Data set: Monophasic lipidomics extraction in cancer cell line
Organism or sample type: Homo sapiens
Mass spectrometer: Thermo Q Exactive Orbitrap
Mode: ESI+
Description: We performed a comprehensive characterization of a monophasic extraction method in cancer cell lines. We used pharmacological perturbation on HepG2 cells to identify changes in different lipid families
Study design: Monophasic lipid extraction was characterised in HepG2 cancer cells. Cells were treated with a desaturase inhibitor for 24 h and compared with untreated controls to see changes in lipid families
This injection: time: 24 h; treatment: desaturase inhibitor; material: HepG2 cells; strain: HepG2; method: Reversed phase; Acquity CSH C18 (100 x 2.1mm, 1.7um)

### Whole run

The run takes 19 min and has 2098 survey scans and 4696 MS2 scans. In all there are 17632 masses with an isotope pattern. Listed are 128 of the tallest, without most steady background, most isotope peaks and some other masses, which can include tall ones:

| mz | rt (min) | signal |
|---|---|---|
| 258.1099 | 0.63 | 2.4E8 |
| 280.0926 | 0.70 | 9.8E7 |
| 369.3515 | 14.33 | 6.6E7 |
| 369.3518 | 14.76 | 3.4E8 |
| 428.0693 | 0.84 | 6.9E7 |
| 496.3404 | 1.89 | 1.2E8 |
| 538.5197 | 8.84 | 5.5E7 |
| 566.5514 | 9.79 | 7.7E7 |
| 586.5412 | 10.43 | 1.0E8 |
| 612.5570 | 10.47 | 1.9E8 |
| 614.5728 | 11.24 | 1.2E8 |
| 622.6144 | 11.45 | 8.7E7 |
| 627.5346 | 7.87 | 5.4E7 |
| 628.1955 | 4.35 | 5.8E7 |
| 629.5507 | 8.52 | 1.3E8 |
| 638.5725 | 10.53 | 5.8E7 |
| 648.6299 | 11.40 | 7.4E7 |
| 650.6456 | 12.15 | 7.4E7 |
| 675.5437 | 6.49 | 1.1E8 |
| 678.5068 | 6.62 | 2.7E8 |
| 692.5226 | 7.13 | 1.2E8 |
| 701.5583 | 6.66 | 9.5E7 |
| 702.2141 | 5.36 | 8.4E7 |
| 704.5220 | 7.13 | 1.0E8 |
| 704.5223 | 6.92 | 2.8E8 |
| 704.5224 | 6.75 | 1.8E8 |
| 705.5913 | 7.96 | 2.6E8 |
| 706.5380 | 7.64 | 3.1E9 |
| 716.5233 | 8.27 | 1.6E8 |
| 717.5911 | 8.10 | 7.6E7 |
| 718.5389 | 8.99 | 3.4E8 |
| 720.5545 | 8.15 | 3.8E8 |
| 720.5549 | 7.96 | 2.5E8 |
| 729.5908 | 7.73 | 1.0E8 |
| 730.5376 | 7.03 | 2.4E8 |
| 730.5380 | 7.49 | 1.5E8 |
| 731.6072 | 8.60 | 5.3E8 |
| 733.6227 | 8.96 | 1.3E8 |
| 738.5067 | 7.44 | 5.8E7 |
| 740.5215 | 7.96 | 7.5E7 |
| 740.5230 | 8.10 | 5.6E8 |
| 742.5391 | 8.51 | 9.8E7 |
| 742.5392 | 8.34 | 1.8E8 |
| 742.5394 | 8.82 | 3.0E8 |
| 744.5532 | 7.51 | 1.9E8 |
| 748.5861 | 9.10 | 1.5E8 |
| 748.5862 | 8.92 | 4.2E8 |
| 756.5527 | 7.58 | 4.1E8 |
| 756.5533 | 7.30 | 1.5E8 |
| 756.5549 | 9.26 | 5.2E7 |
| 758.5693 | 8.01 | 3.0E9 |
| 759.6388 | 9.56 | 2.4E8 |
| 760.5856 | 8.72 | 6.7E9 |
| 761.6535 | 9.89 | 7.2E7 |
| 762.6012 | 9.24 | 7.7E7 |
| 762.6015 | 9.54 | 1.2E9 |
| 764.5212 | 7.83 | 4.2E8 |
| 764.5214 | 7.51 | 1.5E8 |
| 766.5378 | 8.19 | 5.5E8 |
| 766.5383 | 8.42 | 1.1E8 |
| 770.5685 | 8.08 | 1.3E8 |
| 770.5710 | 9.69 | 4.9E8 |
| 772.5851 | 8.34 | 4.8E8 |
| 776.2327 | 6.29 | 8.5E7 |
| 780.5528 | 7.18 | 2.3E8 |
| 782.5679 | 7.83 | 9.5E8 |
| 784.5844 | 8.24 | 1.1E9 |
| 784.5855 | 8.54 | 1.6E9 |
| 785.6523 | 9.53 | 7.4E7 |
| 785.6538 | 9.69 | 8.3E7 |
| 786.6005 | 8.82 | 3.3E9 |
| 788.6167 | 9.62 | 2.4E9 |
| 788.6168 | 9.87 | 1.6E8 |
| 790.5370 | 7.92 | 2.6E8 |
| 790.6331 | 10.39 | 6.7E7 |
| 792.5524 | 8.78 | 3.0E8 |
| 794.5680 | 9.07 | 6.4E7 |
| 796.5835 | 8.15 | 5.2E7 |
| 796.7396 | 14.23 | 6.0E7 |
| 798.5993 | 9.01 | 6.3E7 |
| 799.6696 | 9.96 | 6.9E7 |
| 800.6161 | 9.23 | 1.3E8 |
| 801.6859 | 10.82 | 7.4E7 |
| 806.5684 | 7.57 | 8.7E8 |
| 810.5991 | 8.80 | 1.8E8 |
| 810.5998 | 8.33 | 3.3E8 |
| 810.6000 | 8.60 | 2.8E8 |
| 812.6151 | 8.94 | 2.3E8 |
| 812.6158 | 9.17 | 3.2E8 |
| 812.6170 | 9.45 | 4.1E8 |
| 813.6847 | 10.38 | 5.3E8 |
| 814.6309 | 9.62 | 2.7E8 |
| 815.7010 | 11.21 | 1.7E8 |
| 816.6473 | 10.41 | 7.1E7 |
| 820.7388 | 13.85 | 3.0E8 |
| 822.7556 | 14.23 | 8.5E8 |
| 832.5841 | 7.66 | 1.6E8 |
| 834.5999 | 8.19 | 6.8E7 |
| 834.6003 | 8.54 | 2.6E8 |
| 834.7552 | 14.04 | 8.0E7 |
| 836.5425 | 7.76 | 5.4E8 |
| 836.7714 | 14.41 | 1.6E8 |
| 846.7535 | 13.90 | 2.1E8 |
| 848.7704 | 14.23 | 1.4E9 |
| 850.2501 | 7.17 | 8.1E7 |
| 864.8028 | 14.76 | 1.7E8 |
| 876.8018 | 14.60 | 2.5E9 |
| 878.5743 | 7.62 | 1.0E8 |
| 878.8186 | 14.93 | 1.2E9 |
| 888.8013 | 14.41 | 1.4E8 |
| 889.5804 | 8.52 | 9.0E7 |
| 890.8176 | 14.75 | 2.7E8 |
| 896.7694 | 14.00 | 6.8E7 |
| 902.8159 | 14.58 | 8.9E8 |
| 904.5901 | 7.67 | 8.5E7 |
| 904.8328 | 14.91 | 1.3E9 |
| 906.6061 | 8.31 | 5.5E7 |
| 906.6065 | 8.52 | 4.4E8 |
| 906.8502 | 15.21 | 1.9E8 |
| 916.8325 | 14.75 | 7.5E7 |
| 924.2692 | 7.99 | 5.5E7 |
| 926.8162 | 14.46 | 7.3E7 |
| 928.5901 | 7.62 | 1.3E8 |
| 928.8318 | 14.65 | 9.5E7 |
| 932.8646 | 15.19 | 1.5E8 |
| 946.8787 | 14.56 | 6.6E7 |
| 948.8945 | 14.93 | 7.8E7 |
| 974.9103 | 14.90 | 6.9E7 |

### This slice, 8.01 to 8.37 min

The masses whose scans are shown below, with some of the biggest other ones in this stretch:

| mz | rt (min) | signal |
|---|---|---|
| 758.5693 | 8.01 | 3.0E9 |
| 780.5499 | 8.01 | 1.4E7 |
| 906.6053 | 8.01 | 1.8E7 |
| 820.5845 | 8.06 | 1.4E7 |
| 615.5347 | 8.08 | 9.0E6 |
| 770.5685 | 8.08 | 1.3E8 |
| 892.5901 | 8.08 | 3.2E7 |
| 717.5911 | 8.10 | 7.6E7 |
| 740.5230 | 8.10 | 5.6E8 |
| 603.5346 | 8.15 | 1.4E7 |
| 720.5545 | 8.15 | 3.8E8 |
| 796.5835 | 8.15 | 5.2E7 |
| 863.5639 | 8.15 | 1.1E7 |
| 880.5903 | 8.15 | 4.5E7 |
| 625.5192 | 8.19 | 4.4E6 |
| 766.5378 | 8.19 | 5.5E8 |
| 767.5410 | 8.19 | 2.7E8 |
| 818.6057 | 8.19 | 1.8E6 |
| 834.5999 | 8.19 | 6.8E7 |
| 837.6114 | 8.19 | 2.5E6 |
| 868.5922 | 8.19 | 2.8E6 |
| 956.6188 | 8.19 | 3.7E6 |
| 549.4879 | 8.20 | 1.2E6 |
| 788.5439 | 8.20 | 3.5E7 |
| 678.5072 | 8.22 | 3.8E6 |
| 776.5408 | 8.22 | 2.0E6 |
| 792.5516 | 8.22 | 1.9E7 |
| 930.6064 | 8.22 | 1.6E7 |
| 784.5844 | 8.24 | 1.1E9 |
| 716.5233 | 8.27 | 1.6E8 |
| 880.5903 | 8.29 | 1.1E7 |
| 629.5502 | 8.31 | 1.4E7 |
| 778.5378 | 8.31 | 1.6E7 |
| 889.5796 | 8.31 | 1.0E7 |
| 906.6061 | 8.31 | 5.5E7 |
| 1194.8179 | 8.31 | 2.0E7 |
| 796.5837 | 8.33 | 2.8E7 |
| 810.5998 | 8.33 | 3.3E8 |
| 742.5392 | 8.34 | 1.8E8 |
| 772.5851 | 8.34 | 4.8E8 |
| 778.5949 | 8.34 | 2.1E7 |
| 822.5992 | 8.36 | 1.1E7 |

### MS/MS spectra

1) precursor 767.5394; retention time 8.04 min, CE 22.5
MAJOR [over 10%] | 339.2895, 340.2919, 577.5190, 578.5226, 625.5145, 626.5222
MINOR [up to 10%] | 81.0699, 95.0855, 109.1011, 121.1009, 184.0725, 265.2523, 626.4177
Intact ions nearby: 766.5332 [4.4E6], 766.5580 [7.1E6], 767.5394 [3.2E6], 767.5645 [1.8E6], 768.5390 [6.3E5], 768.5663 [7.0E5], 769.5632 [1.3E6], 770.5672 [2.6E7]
The ion is C43H77NO8P+. The selected precursor is its M+1 isotope peak.

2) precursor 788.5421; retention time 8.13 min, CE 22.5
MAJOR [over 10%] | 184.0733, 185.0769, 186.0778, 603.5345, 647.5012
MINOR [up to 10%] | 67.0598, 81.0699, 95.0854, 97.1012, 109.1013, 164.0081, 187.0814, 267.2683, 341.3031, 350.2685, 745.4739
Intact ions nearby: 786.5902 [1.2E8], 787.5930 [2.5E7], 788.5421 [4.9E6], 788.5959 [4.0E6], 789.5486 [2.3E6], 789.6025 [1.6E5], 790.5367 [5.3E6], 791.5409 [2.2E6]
phosphatidylserine; PS 36:2; C42H78NO10P; [M+H]+.
Peak formulas, by exact mass:
- 95.0854 C7H11+
- 603.5345 C39H71O4+
- 647.5012 C36H72O7P+

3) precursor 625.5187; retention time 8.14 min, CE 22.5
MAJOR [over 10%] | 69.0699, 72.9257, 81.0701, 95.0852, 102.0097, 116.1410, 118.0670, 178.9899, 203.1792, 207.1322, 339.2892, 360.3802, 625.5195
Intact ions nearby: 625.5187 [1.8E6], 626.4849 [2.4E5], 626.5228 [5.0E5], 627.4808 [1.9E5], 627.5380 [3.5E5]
Tentative composition C41H69O4+.
Peak formulas, by exact mass:
- 69.0699 C5H9+
- 81.0701 C6H9+
- 95.0852 C7H11+
- 203.1792 C15H23+
- 339.2892 C21H39O3+
- 625.5195 C41H69O4+ (precursor)

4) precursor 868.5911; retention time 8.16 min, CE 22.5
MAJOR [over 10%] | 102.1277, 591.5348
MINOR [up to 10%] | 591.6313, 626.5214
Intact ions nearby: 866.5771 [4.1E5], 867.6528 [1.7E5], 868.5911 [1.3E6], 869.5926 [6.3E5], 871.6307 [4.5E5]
Ion C44H87NO13P+, likely [M+NH4]+ of C44H83O13P; structure open.
Peak formulas, by exact mass:
- 591.5348 C38H71O4+

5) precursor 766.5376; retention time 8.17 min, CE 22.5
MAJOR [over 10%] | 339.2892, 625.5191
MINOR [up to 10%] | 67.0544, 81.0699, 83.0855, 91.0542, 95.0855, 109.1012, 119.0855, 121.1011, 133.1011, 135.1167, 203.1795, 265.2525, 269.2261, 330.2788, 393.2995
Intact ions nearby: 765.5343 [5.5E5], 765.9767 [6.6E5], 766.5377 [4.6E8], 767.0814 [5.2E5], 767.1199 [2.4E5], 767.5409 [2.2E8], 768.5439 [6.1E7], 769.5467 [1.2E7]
[M+H]+ of PE 38:5, C43H76NO8P (rule-based lipid annotation).
Peak formulas, by exact mass:
- 95.0855 C7H11+
- 203.1795 C15H23+
- 339.2892 C21H39O3+
- 625.5191 C41H69O4+

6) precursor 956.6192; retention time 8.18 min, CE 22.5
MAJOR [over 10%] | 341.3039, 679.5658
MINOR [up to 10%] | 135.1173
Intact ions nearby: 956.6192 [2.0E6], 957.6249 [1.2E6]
Fragments are those of a phosphatidylinositol. Mass fits PI 42:6, C51H87O13P, as [M+NH4]+.
Peak formulas, by exact mass:
- 341.3039 C21H41O3+

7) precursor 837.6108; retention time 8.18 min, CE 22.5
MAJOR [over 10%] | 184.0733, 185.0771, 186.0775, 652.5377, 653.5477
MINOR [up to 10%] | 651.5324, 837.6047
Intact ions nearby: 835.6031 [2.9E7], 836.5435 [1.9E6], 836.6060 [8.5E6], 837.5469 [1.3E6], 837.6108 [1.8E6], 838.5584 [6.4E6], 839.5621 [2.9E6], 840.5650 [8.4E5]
Tentative composition C47H86N2O8P+. This ion alone may not settle the call.
Peak formulas, by exact mass:
- 184.0733 C5H15NO4P+
- 837.6047 C47H86N2O8P+ (precursor)

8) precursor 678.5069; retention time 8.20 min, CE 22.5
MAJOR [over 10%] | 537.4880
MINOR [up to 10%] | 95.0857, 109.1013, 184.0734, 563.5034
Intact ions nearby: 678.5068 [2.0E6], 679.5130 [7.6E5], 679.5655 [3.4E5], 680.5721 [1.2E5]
[M+H]+ of PE 31:0, C36H72NO8P (rule-based lipid annotation).
Peak formulas, by exact mass:
- 537.4880 C34H65O4+

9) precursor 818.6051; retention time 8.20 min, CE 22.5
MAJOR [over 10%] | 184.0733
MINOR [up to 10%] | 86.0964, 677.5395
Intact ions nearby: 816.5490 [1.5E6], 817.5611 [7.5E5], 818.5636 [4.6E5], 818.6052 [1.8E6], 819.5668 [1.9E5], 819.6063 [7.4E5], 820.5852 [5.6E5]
[M+H]+ of PC O-40:7, C48H84NO7P (rule-based lipid annotation).
Peak formulas, by exact mass:
- 184.0733 C5H15NO4P+

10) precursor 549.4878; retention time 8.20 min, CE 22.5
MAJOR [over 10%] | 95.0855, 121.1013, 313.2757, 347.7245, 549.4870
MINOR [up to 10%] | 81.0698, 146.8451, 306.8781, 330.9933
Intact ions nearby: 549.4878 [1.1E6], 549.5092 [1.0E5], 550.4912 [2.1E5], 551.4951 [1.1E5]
Ion C35H65O4+, likely [M+H-H2O]+ of C35H66O5; structure open. This scan alone may not settle the call.
Peak formulas, by exact mass:
- 81.0698 C6H9+
- 95.0855 C7H11+
- 121.1013 C9H13+
- 313.2757 C19H37O3+
- 549.4870 C35H65O4+ (precursor)

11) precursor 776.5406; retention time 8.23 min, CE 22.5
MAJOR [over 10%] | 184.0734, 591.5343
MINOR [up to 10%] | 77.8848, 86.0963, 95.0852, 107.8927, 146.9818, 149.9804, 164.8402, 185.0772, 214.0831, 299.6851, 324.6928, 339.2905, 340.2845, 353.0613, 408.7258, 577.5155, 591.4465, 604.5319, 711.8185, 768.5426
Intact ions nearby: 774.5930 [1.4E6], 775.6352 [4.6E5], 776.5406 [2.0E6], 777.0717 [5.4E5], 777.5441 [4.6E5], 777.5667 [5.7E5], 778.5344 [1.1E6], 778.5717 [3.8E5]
Ion C41H79NO10P+, likely [M+H]+ of C41H78NO10P; structure open.
Peak formulas, by exact mass:
- 184.0734 C5H15NO4P+
- 340.2845 C20H38NO3+
- 591.5343 C38H71O4+

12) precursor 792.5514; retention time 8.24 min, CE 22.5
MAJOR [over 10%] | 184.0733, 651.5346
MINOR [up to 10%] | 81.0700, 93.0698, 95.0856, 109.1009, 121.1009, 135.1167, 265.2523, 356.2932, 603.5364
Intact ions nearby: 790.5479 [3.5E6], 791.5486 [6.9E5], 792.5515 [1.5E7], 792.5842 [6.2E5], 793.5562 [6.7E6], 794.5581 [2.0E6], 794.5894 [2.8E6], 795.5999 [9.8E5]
The ion is C45H79NO8P+.
Peak formulas, by exact mass:
- 184.0733 C5H15NO4P+
- 603.5364 C39H71O4+
- 651.5346 C43H71O4+

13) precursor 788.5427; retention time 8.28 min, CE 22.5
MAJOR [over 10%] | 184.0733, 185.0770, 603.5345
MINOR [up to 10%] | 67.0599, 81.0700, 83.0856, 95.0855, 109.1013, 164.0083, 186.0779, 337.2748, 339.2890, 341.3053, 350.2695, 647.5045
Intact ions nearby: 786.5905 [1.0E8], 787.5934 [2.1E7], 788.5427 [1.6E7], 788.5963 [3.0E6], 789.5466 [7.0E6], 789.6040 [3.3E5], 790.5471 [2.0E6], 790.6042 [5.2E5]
Level 3: PS 36:2 | C42H78NO10P | [M+H]+.
Peak formulas, by exact mass:
- 95.0855 C7H11+
- 341.3053 C21H41O3+
- 603.5345 C39H71O4+

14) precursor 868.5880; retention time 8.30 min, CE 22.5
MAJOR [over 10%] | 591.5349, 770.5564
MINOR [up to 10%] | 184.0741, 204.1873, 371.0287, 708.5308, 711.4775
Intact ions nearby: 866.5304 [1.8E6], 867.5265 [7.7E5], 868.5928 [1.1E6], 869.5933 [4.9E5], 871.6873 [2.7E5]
Level 3: PI 35:1 | C44H83O13P | [M+NH4]+.
Peak formulas, by exact mass:
- 591.5349 C38H71O4+
- 708.5308 C41H75NO6P+
- 711.4775 C36H72O11P+
- 770.5564 C39H81NO11P+

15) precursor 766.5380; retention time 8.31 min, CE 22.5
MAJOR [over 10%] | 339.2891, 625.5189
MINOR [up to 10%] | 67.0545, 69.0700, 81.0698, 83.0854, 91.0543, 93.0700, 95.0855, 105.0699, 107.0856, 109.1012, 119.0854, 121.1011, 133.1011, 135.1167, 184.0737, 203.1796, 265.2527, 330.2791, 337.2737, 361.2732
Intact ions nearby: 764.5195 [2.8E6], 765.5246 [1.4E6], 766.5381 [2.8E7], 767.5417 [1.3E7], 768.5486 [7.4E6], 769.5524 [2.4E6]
phosphatidylethanolamine; PE 38:5; C43H76NO8P; [M+H]+.
Peak formulas, by exact mass:
- 95.0855 C7H11+
- 203.1796 C15H23+
- 339.2891 C21H39O3+
- 625.5189 C41H69O4+

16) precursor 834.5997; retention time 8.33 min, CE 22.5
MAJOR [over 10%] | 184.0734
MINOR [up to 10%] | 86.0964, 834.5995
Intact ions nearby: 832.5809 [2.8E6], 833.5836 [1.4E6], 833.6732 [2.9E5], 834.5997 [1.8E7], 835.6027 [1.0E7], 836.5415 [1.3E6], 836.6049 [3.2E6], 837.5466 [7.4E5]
Likely the lipid PC 40:6 (C48H84NO8P, [M+H]+).
Peak formulas, by exact mass:
- 184.0734 C5H15NO4P+
- 834.5995 C48H85NO8P+ (precursor)

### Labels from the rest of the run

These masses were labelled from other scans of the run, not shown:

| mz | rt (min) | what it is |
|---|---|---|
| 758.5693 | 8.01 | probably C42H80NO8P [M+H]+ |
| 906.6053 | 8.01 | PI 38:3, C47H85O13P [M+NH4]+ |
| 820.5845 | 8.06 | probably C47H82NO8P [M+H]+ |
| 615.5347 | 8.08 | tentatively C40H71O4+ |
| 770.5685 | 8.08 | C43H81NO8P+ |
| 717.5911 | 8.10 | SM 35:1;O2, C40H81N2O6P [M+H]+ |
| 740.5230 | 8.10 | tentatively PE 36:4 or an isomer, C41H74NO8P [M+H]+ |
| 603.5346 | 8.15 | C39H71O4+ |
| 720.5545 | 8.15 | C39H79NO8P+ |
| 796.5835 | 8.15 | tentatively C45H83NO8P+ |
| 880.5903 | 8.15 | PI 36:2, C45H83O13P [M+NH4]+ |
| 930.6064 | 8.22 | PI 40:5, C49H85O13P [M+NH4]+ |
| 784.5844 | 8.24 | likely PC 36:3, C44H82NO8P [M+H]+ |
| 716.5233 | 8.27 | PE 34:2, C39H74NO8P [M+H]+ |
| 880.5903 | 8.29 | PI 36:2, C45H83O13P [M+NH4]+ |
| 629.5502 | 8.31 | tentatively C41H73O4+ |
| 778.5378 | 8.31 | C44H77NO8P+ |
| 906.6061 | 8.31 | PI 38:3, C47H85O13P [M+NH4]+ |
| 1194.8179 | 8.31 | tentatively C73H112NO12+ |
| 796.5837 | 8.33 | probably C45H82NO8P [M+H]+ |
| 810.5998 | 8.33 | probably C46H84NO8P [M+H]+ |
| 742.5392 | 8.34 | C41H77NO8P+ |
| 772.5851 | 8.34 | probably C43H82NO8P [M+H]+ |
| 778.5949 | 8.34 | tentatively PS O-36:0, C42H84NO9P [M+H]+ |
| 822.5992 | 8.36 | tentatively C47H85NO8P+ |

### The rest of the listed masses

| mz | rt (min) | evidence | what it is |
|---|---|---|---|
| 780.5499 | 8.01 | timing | probably [M+Na]+ of the molecule that gives 758.5693 (C42H80NO8P) |
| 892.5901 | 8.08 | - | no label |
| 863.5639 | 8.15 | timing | probably [M+H]+ of the molecule that gives 880.5903 (PI 36:2) |
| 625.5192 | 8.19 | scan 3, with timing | C41H69O4+, probably an in-source fragment of the molecule that gives 766.5378 (PE 38:5) |
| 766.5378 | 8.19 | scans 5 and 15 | PE 38:5, C43H76NO8P [M+H]+ |
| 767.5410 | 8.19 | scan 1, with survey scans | probably an isotope peak of 766.5378 |
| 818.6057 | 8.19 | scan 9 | PC O-40:7, C48H84NO7P [M+H]+ |
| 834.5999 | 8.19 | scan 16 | likely PC 40:6, C48H84NO8P [M+H]+ |
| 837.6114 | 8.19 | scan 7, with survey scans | probably an isotope peak of 834.5999, and not the ion that its scan alone suggests |
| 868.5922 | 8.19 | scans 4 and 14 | PI 35:1, C44H83O13P [M+NH4]+ |
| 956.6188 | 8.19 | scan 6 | PI 42:6, C51H87O13P [M+NH4]+ |
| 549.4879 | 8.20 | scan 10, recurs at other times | probably C35H66O5 [M+H-H2O]+ (perhaps background, or a peak's tail) |
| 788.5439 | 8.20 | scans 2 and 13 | PS 36:2, C42H78NO10P [M+H]+ |
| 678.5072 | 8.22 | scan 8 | PE 31:0, C36H72NO8P [M+H]+ |
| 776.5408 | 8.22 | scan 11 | probably C41H78NO10P [M+H]+ |
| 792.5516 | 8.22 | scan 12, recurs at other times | C45H79NO8P+ (perhaps background, or a peak's tail) |
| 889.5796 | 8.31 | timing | probably [M+H]+ of the molecule that gives 906.6061 (PI 38:3) |

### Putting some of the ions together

- At 8.01 min, 2 masses probably come from one molecule, C42H80NO8P: 758.5693 [M+H]+ and 780.5499 [M+Na]+.
- At 8.15 min, 2 masses probably come from one molecule, PI 36:2 (C45H83O13P): 880.5903 [M+NH4]+ and 863.5639 [M+H]+.
- At 8.19 min, 2 masses probably come from one molecule, PE 38:5 (C43H76NO8P): 766.5378 [M+H]+ and 625.5192 fragment.
- At 8.31 min, 2 masses probably come from one molecule, PI 38:3 (C47H85O13P): 906.6061 [M+NH4]+ and 889.5796 [M+H]+.